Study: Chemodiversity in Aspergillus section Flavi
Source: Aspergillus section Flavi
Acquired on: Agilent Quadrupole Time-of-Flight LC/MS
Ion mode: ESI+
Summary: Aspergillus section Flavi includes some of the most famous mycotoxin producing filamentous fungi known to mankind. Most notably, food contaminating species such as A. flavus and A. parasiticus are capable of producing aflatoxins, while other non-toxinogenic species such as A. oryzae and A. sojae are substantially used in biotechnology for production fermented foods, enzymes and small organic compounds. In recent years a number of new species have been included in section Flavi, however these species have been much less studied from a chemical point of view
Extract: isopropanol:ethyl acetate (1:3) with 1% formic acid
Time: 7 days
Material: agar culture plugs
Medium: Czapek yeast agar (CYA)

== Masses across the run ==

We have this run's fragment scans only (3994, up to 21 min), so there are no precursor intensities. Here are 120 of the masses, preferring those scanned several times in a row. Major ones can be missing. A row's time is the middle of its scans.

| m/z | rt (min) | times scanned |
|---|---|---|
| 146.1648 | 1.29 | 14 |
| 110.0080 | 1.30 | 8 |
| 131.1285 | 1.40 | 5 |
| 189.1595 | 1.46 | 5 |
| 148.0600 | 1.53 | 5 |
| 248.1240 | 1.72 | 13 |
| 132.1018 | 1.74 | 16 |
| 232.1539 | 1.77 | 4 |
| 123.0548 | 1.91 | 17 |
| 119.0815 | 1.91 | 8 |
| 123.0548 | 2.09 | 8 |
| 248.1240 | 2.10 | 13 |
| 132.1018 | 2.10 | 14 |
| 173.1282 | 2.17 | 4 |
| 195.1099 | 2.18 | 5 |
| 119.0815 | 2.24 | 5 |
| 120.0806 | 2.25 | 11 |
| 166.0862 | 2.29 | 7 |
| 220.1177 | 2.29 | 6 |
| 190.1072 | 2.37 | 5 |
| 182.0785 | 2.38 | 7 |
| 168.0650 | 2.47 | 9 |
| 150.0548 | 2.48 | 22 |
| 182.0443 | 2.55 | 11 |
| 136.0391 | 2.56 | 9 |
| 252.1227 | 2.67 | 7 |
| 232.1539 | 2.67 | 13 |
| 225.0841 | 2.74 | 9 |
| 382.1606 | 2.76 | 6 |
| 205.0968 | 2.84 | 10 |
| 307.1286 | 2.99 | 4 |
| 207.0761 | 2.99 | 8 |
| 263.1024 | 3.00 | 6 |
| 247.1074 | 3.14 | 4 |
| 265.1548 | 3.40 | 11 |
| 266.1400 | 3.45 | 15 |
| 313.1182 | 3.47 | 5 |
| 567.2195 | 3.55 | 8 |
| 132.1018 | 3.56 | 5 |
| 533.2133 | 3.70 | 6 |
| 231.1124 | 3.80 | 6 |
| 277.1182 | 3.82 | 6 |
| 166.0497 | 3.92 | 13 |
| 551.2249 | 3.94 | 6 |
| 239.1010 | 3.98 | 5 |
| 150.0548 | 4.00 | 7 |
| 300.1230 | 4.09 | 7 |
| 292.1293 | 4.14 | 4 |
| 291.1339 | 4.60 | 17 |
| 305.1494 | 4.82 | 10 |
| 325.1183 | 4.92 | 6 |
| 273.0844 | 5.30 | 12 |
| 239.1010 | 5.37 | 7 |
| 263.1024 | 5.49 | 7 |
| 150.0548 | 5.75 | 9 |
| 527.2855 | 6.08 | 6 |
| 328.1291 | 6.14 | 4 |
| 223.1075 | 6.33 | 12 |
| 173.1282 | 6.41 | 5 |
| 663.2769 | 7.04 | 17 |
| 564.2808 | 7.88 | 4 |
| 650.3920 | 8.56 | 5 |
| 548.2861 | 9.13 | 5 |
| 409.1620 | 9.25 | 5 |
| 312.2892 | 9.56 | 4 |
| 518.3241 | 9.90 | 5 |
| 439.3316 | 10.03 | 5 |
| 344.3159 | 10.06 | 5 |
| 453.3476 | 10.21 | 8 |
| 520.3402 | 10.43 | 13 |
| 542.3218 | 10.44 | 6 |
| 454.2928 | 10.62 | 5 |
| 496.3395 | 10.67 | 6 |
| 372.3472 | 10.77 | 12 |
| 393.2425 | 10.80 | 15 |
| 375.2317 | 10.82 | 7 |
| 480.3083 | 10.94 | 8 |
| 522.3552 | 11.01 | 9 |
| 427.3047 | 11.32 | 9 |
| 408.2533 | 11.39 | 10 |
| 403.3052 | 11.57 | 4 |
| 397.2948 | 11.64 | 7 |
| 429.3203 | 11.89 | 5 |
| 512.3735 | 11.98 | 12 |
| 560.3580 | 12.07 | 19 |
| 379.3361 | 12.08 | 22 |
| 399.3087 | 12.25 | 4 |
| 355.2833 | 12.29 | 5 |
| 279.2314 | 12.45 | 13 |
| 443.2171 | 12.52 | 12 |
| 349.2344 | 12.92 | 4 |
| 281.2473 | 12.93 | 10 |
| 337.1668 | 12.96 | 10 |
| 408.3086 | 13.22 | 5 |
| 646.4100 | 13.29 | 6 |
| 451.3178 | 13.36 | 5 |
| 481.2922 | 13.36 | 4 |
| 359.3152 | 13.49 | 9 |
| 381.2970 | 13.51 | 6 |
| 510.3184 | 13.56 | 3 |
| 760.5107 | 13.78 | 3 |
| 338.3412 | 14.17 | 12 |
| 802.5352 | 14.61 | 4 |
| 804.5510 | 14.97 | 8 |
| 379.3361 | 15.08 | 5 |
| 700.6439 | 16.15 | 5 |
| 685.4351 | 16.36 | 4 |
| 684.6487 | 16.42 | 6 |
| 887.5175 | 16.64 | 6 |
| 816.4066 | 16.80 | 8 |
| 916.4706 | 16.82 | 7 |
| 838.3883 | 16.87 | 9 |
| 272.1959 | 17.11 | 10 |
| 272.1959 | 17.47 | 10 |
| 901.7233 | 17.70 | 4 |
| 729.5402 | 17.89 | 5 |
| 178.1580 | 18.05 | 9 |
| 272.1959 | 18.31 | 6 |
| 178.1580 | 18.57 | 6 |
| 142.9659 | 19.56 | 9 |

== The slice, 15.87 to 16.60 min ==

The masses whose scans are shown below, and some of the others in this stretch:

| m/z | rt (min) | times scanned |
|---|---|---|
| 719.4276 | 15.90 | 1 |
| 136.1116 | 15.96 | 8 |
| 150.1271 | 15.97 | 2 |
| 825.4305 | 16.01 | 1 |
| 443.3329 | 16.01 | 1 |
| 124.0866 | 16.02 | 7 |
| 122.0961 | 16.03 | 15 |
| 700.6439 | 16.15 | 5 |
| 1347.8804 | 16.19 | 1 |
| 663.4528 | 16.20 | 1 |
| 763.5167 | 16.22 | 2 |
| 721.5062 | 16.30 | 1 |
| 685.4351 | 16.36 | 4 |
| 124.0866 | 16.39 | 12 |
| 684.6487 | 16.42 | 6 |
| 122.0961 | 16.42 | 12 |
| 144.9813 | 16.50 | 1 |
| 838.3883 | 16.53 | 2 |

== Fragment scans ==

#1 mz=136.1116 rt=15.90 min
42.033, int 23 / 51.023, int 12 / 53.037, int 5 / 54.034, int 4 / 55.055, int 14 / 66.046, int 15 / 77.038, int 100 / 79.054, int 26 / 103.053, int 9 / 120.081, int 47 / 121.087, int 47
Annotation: The ion is C9H14N+.
Assigned peaks: 120.081: C8H10N+ loss of CH4 | 79.054: C6H7+ loss of C3H7N | 77.038: C6H5+ loss of C3H9N | 55.055: C4H7+ loss of C5H7N | 54.034: C3H4N+ loss of C6H10 | 51.023: C4H3+ loss of C5H11N | 42.033: C2H4N+ loss of C7H10

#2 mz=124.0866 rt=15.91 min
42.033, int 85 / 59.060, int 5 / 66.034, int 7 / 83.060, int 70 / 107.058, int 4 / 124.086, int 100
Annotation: The ion is C6H10N3+.
Assigned peaks: 124.086: precursor | 83.060: C4H7N2+ loss of C2H3N | 66.034: C4H4N+ loss of C2H6N2 | 59.060: C2H7N2+ loss of C4H3N | 42.033: C2H4N+ loss of C4H6N2

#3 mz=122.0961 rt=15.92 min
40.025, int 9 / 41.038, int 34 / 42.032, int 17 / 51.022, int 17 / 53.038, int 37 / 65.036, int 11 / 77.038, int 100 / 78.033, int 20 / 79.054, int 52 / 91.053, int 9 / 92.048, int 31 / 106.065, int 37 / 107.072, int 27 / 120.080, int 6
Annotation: Ion C8H12N+, likely [M+H]+ of C8H11N; structure open. Likely class: Pyridines and derivatives.
Possible structures for C8H11N [M+H]+ (probability): 2,4,6-Trimethylpyridine, Cc1cc(C)nc(C)c1: 0.28 | 2,3,6-trimethylpyridine, Cc1ccc(C)c(C)n1: 0.06 | 2,3,5-Trimethylpyridine, Cc1cnc(C)c(C)c1: 0.04 | other: 0.62
Assigned peaks: 106.065: C7H8N+ loss of CH4 | 79.054: C6H7+ loss of C2H5N | 78.033: C5H4N+ loss of C3H8 | 77.038: C6H5+ loss of C2H7N | 53.038: C4H5+ loss of C4H7N | 51.022: C4H3+ loss of C4H9N | 41.038: C3H5+ loss of C5H7N

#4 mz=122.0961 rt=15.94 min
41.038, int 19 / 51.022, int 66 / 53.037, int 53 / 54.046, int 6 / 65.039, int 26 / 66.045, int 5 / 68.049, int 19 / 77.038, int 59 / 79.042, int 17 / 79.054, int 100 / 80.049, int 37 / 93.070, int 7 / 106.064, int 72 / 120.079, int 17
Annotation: The ion is C8H12N+. Likely class: Pyridines and derivatives.
Assigned peaks: 106.064: C7H8N+ loss of CH4 | 93.070: C7H9+ loss of CH3N | 80.049: C5H6N+ loss of C3H6 | 79.054: C6H7+ loss of C2H5N | 77.038: C6H5+ loss of C2H7N | 68.049: C4H6N+ loss of C4H6 | 65.039: C5H5+ loss of C3H7N | 51.022: C4H3+ loss of C4H9N | 41.038: C3H5+ loss of C5H7N

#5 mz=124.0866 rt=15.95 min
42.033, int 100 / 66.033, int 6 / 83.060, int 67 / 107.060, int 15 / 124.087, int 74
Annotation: The ion is C6H10N3+.
Assigned peaks: 124.087: precursor | 107.060: C6H7N2+ loss of NH3 | 83.060: C4H7N2+ loss of C2H3N | 66.033: C4H4N+ loss of C2H6N2 | 42.033: C2H4N+ loss of C4H6N2

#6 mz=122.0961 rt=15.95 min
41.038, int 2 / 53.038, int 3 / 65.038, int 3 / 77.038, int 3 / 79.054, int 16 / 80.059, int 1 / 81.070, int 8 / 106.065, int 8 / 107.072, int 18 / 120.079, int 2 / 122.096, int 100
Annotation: The ion is C8H12N+.
Assigned peaks: 122.096: precursor | 107.072: C7H9N+• | 106.065: C7H8N+ loss of CH4 | 81.070: C6H9+ loss of C2H3N | 79.054: C6H7+ loss of C2H5N | 77.038: C6H5+ loss of C2H7N | 65.038: C5H5+ loss of C3H7N | 53.038: C4H5+ loss of C4H7N | 41.038: C3H5+ loss of C5H7N

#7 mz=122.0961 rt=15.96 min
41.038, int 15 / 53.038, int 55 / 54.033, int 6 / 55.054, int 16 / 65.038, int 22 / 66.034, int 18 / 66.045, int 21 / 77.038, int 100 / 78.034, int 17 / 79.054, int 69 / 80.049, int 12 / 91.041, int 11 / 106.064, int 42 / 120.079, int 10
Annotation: The ion is C8H12N+.
Assigned peaks: 106.064: C7H8N+ loss of CH4 | 80.049: C5H6N+ loss of C3H6 | 79.054: C6H7+ loss of C2H5N | 78.034: C5H4N+ loss of C3H8 | 77.038: C6H5+ loss of C2H7N | 66.034: C4H4N+ loss of C4H8 | 65.038: C5H5+ loss of C3H7N | 55.054: C4H7+ loss of C4H5N | 54.033: C3H4N+ loss of C5H8 | 53.038: C4H5+ loss of C4H7N | 41.038: C3H5+ loss of C5H7N

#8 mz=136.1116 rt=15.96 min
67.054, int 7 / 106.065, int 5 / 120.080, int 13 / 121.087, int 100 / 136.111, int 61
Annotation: The ion is C9H14N+. This scan alone may not settle the call.

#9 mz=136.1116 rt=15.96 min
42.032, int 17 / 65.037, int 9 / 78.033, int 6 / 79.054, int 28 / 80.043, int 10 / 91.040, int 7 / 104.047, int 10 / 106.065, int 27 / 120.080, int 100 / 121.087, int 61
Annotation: The ion is C9H14N+.
Assigned peaks: 121.087: C8H11N+• | 120.080: C8H10N+ loss of CH4 | 106.065: C7H8N+ loss of C2H6 | 79.054: C6H7+ loss of C3H7N | 78.033: C5H4N+ loss of C4H10

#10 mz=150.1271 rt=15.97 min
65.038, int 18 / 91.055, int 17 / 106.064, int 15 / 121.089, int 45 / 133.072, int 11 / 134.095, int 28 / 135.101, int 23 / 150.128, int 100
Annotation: The ion is C10H16N+. This scan alone may not settle the call.

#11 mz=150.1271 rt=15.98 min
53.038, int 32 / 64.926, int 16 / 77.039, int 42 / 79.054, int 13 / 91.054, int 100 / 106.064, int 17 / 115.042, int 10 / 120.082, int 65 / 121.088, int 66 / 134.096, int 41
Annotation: The ion is C10H16N+.
Assigned peaks: 134.096: C9H12N+ loss of CH4 | 121.088: C8H11N+• | 106.064: C7H8N+ loss of C3H8 | 91.054: C7H7+ loss of C3H9N | 79.054: C6H7+ loss of C4H9N | 77.039: C6H5+ loss of C4H11N | 53.038: C4H5+ loss of C6H11N

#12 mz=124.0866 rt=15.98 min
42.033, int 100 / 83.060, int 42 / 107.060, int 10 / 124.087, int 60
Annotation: The ion is C6H10N3+.
Assigned peaks: 124.087: precursor | 107.060: C6H7N2+ loss of NH3 | 83.060: C4H7N2+ loss of C2H3N | 42.033: C2H4N+ loss of C4H6N2

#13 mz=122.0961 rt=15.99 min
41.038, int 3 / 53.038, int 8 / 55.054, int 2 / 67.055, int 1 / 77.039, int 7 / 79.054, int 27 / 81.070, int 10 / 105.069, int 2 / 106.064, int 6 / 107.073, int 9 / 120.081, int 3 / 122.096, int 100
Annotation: The ion is C8H12N+.
Assigned peaks: 122.096: precursor | 107.073: C7H9N+• | 106.064: C7H8N+ loss of CH4 | 105.069: C8H9+ loss of NH3 | 81.070: C6H9+ loss of C2H3N | 79.054: C6H7+ loss of C2H5N | 77.039: C6H5+ loss of C2H7N | 67.055: C5H7+ loss of C3H5N | 55.054: C4H7+ loss of C4H5N | 53.038: C4H5+ loss of C4H7N | 41.038: C3H5+ loss of C5H7N

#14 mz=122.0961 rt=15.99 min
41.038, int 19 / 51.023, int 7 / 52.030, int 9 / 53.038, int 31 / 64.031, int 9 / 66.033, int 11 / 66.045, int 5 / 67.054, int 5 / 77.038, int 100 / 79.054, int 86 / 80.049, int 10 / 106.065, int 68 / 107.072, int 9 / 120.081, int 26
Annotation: Ion C8H12N+, likely [M+H]+ of C8H11N; structure open.
Possible structures for C8H11N [M+H]+ (probability): 2,4,6-Trimethylpyridine, Cc1cc(C)nc(C)c1: 0.28 | 2,3,6-trimethylpyridine, Cc1ccc(C)c(C)n1: 0.06 | 2,3,5-Trimethylpyridine, Cc1cnc(C)c(C)c1: 0.04 | other: 0.62
Assigned peaks: 106.065: C7H8N+ loss of CH4 | 80.049: C5H6N+ loss of C3H6 | 79.054: C6H7+ loss of C2H5N | 77.038: C6H5+ loss of C2H7N | 67.054: C5H7+ loss of C3H5N | 66.033: C4H4N+ loss of C4H8 | 53.038: C4H5+ loss of C4H7N | 51.023: C4H3+ loss of C4H9N | 41.038: C3H5+ loss of C5H7N

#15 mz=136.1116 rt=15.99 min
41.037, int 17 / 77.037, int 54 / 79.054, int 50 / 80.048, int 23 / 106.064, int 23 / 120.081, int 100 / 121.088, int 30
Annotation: The ion is C9H14N+.
Assigned peaks: 121.088: C8H11N+• | 120.081: C8H10N+ loss of CH4 | 79.054: C6H7+ loss of C3H7N | 77.037: C6H5+ loss of C3H9N

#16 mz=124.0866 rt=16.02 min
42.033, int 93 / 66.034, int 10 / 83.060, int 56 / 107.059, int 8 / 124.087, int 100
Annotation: The ion is C6H10N3+.
Assigned peaks: 124.087: precursor | 83.060: C4H7N2+ loss of C2H3N | 66.034: C4H4N+ loss of C2H6N2 | 42.033: C2H4N+ loss of C4H6N2

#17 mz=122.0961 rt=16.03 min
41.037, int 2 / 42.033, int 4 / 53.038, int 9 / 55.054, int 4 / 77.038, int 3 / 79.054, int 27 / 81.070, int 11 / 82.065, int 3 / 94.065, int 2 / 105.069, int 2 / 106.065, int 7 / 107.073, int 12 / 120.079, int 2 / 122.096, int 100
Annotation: The ion is C8H12N+.
Assigned peaks: 122.096: precursor | 107.073: C7H9N+• | 106.065: C7H8N+ loss of CH4 | 105.069: C8H9+ loss of NH3 | 94.065: C6H8N+ loss of C2H4 | 82.065: C5H8N+ loss of C3H4 | 81.070: C6H9+ loss of C2H3N | 79.054: C6H7+ loss of C2H5N | 77.038: C6H5+ loss of C2H7N | 55.054: C4H7+ loss of C4H5N | 53.038: C4H5+ loss of C4H7N | 42.033: C2H4N+ loss of C6H8

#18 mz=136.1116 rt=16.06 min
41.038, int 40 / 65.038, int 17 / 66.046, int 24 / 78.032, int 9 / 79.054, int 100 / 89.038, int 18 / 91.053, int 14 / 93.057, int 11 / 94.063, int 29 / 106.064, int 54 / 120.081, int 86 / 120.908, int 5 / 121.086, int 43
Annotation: The ion is C9H14N+. This scan alone may not settle the call.
Assigned peaks: 120.081: C8H10N+ loss of CH4 | 93.057: C6H7N+• | 79.054: C6H7+ loss of C3H7N | 65.038: C5H5+ loss of C4H9N | 41.038: C3H5+ loss of C6H9N

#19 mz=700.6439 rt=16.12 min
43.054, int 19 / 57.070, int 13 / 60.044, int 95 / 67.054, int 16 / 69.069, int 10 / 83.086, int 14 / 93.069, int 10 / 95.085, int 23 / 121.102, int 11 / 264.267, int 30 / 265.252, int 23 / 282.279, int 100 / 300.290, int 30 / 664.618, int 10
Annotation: Tentatively the lipid Cer 42:0;O5 (C42H85NO6, [M+H]+).
Assigned peaks: 300.290: C18H38NO2+ | 282.279: C18H36NO+ | 265.252: C18H33O+ | 264.267: C18H34N+ | 121.102: C9H13+ | 95.085: C7H11+ | 93.069: C7H9+ | 83.086: C6H11+ | 69.069: C5H9+ | 67.054: C5H7+ | 60.044: C2H6NO+ | 57.070: C4H9+ | 43.054: C3H7+

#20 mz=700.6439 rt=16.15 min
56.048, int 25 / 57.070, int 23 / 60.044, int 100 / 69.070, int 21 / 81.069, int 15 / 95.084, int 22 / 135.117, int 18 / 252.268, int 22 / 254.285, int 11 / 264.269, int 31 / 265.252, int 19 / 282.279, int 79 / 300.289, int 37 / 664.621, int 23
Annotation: Tentatively the lipid Cer 42:0;O5 (C42H85NO6, [M+H]+).
Assigned peaks: 664.621: C42H82NO4+ loss of 2 H2O | 300.289: C18H38NO2+ | 282.279: C18H36NO+ | 265.252: C18H33O+ | 264.269: C18H34N+ | 252.268: C17H34N+ | 135.117: C10H15+ | 81.069: C6H9+ | 69.070: C5H9+ | 60.044: C2H6NO+ | 57.070: C4H9+

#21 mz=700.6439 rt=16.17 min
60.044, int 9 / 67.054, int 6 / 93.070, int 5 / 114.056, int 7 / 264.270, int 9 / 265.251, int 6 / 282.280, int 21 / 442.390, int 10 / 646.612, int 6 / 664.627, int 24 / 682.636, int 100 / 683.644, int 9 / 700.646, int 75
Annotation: Tentatively the lipid Cer 42:0;O5 (C42H85NO6, [M+H]+).
Assigned peaks: 700.646: precursor | 682.636: C42H84NO5+ loss of H2O | 646.612: C42H80NO3+ loss of 3 H2O | 442.390: C26H52NO4+ | 282.280: C18H36NO+ | 265.251: C18H33O+ | 93.070: C7H9+ | 67.054: C5H7+ | 60.044: C2H6NO+

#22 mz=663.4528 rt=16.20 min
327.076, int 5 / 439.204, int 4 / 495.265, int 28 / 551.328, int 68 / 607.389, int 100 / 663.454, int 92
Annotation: Level 3: C42H63O4P | [M+H]+ | Tris(2,4-di-tert-butylphenyl)phosphate or isomer | CC(C)(C)c1ccc(OP(=O)(Oc2ccc(C(C)(C)C)cc2C(C)(C)C)Oc2ccc(C(C)(C)C)cc2C(C)(C)C)c(C(C)(C)C)c1.
Assigned peaks: 663.454: precursor | 607.389: C38H56O4P+ loss of C4H8 | 551.328: C34H48O4P+ | 495.265: C30H40O4P+ | 439.204: C26H32O4P+ | 327.076: C18H16O4P+

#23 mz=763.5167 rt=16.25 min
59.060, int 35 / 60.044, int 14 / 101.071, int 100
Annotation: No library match. Formula: undetermined. Small ions: 101.071 C4H9N2O+, 60.044 C2H6NO+, 59.060 C2H7N2+.

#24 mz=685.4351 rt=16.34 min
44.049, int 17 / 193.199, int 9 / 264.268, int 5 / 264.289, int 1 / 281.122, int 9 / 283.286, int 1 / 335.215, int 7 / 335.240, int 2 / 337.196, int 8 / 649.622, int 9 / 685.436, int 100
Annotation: The ion is C42H63NaO4P+. This ion alone may not settle the call.

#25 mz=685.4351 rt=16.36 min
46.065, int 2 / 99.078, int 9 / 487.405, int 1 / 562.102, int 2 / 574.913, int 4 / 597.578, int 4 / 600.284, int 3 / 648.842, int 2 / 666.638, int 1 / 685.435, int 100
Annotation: Best ion formula, uncertain: C42H63NaO4P+. This ion alone may not settle the call.

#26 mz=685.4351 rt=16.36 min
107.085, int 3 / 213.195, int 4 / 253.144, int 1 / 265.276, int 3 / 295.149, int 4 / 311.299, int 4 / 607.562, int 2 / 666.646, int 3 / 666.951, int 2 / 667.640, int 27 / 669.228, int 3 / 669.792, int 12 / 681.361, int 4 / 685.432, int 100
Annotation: The ion is C42H63NaO4P+. This ion alone may not settle the call.

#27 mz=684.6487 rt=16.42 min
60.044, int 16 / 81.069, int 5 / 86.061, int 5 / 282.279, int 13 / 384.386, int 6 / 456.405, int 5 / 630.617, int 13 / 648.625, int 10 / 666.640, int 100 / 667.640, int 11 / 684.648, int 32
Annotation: Tentatively the lipid Cer 42:0;O4 (C42H85NO5, [M+H]+).
Assigned peaks: 684.648: precursor | 666.640: C42H84NO4+ loss of H2O | 648.625: C42H82NO3+ loss of 2 H2O | 630.617: C42H80NO2+ loss of 3 H2O | 456.405: C27H54NO4+ | 282.279: C18H36NO+ | 81.069: C6H9+ | 60.044: C2H6NO+

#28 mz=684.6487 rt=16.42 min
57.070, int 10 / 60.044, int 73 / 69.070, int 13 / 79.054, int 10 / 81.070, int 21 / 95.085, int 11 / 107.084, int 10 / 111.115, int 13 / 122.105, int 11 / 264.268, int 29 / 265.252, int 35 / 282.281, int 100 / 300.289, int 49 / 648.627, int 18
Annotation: The ion is C42H86NO5+.
Assigned peaks: 648.627: C42H82NO3+ loss of 2 H2O | 300.289: C18H38NO2+ | 265.252: C18H33O+ | 264.268: C18H34N+ | 95.085: C7H11+ | 81.070: C6H9+ | 79.054: C6H7+ | 69.070: C5H9+ | 60.044: C2H6NO+ | 57.070: C4H9+

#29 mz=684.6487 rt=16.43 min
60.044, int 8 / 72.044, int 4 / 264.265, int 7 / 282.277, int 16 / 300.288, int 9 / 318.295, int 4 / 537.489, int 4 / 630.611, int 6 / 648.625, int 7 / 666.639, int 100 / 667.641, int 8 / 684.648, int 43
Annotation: Tentatively the lipid Cer 42:0;O4 (C42H85NO5, [M+H]+).
Assigned peaks: 684.648: precursor | 666.639: C42H84NO4+ loss of H2O | 648.625: C42H82NO3+ loss of 2 H2O | 300.288: C18H38NO2+ | 282.277: C18H36NO+ | 72.044: C3H6NO+ | 60.044: C2H6NO+

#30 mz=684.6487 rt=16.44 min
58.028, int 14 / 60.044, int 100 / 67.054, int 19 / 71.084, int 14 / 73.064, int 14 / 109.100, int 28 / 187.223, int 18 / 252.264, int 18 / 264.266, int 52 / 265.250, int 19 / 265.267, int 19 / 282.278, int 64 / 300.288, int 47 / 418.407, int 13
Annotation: Likely the lipid Cer 42:0;O4 (C42H85NO5, [M+H]+).
Assigned peaks: 300.288: C18H38NO2+ | 282.278: C18H36NO+ | 264.266: C18H34N+ | 73.064: C4H9O+ | 67.054: C5H7+ | 60.044: C2H6NO+ | 58.028: C2H4NO+

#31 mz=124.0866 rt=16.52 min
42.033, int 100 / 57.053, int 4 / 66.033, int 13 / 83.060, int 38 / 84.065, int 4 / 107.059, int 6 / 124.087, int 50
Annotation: The ion is C6H10N3+.
Assigned peaks: 124.087: precursor | 83.060: C4H7N2+ loss of C2H3N | 66.033: C4H4N+ loss of C2H6N2 | 42.033: C2H4N+ loss of C4H6N2

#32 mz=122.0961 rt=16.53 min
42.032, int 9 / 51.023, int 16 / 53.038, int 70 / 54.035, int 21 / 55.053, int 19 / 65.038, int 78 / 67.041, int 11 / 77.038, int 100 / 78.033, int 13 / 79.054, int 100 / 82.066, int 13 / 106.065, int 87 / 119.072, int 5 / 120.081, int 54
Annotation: The ion is C8H12N+.
Assigned peaks: 106.065: C7H8N+ loss of CH4 | 79.054: C6H7+ loss of C2H5N | 78.033: C5H4N+ loss of C3H8 | 77.038: C6H5+ loss of C2H7N | 65.038: C5H5+ loss of C3H7N | 55.053: C4H7+ loss of C4H5N | 53.038: C4H5+ loss of C4H7N | 51.023: C4H3+ loss of C4H9N

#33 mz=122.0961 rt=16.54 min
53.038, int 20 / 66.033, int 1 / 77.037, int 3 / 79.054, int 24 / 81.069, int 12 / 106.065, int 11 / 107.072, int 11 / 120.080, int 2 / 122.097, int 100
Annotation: The ion is C8H12N+. Likely class: Pyridines and derivatives.
Assigned peaks: 122.097: precursor | 107.072: C7H9N+• | 106.065: C7H8N+ loss of CH4 | 81.069: C6H9+ loss of C2H3N | 79.054: C6H7+ loss of C2H5N | 77.037: C6H5+ loss of C2H7N | 66.033: C4H4N+ loss of C4H8 | 53.038: C4H5+ loss of C4H7N

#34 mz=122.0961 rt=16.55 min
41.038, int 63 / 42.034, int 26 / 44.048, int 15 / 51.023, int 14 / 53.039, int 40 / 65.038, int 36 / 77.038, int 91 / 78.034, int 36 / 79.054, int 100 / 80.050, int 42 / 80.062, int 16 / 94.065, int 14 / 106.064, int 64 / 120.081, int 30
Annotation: Ion C8H12N+, likely [M+H]+ of C8H11N; structure open.
Possible structures for C8H11N [M+H]+ (probability): 2,4,6-Trimethylpyridine, Cc1cc(C)nc(C)c1: 0.28 | 2,3,6-trimethylpyridine, Cc1ccc(C)c(C)n1: 0.06 | 2,3,5-Trimethylpyridine, Cc1cnc(C)c(C)c1: 0.04 | other: 0.62
Assigned peaks: 94.065: C6H8N+ loss of C2H4 | 80.050: C5H6N+ loss of C3H6 | 79.054: C6H7+ loss of C2H5N | 78.034: C5H4N+ loss of C3H8 | 77.038: C6H5+ loss of C2H7N | 65.038: C5H5+ loss of C3H7N | 53.039: C4H5+ loss of C4H7N | 51.023: C4H3+ loss of C4H9N | 42.034: C2H4N+ loss of C6H8 | 41.038: C3H5+ loss of C5H7N

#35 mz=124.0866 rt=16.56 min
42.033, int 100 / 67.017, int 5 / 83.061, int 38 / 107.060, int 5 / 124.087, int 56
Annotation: The ion is C6H10N3+.
Assigned peaks: 124.087: precursor | 107.060: C6H7N2+ loss of NH3 | 83.061: C4H7N2+ loss of C2H3N | 42.033: C2H4N+ loss of C4H6N2

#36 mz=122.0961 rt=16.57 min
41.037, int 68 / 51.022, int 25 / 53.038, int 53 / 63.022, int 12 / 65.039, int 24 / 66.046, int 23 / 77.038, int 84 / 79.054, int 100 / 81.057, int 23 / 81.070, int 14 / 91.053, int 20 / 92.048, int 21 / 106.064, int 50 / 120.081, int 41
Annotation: The ion is C8H12N+. Likely class: Pyridines and derivatives.
Assigned peaks: 106.064: C7H8N+ loss of CH4 | 81.070: C6H9+ loss of C2H3N | 79.054: C6H7+ loss of C2H5N | 77.038: C6H5+ loss of C2H7N | 65.039: C5H5+ loss of C3H7N | 63.022: C5H3+ loss of C3H9N | 53.038: C4H5+ loss of C4H7N | 51.022: C4H3+ loss of C4H9N

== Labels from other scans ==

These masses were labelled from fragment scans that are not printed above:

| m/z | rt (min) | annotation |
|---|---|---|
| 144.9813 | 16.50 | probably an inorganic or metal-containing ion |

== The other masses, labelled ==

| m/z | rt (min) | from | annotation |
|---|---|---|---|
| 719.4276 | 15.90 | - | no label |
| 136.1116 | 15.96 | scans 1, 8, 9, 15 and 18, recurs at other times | C9H14N+ (perhaps background, or a peak's tail) |
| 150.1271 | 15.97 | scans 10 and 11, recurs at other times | probably C10H16N+ (perhaps background, or a peak's tail) |
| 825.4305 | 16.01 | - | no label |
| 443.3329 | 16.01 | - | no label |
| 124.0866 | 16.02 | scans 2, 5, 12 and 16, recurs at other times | C6H10N3+ (perhaps background, or a peak's tail) |
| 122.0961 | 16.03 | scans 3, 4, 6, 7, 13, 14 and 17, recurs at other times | probably C8H11N [M+H]+ (perhaps background, or a peak's tail) |
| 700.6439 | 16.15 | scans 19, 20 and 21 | tentatively Cer 42:0;O5, C42H85NO6 [M+H]+ |
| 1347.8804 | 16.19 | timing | probably [2M+Na]+ of the molecule that gives 663.4528 (tentatively Tris(2,4-di-tert-butylphenyl)phosphate or an isomer), usually a lab contaminant |
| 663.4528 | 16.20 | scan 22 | tentatively Tris(2,4-di-tert-butylphenyl)phosphate or an isomer, C42H63O4P [M+H]+, usually a lab contaminant |
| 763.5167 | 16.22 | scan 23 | no label |
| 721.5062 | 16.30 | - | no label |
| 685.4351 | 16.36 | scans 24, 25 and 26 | probably C42H63NaO4P+ |
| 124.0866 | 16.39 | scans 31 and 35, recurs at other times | C6H10N3+ (perhaps background, or a peak's tail) |
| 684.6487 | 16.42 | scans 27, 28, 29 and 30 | likely Cer 42:0;O4, C42H85NO5 [M+H]+ |
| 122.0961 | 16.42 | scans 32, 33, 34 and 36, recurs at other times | probably C8H11N [M+H]+ (perhaps background, or a peak's tail) |
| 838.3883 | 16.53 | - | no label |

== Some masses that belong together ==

- At 16.20 min, 2 masses probably come from one molecule, tentatively Tris(2,4-di-tert-butylphenyl)phosphate or an isomer (C42H63O4P), usually a lab contaminant: 663.4528 [M+H]+ and 1347.8804 [2M+Na]+.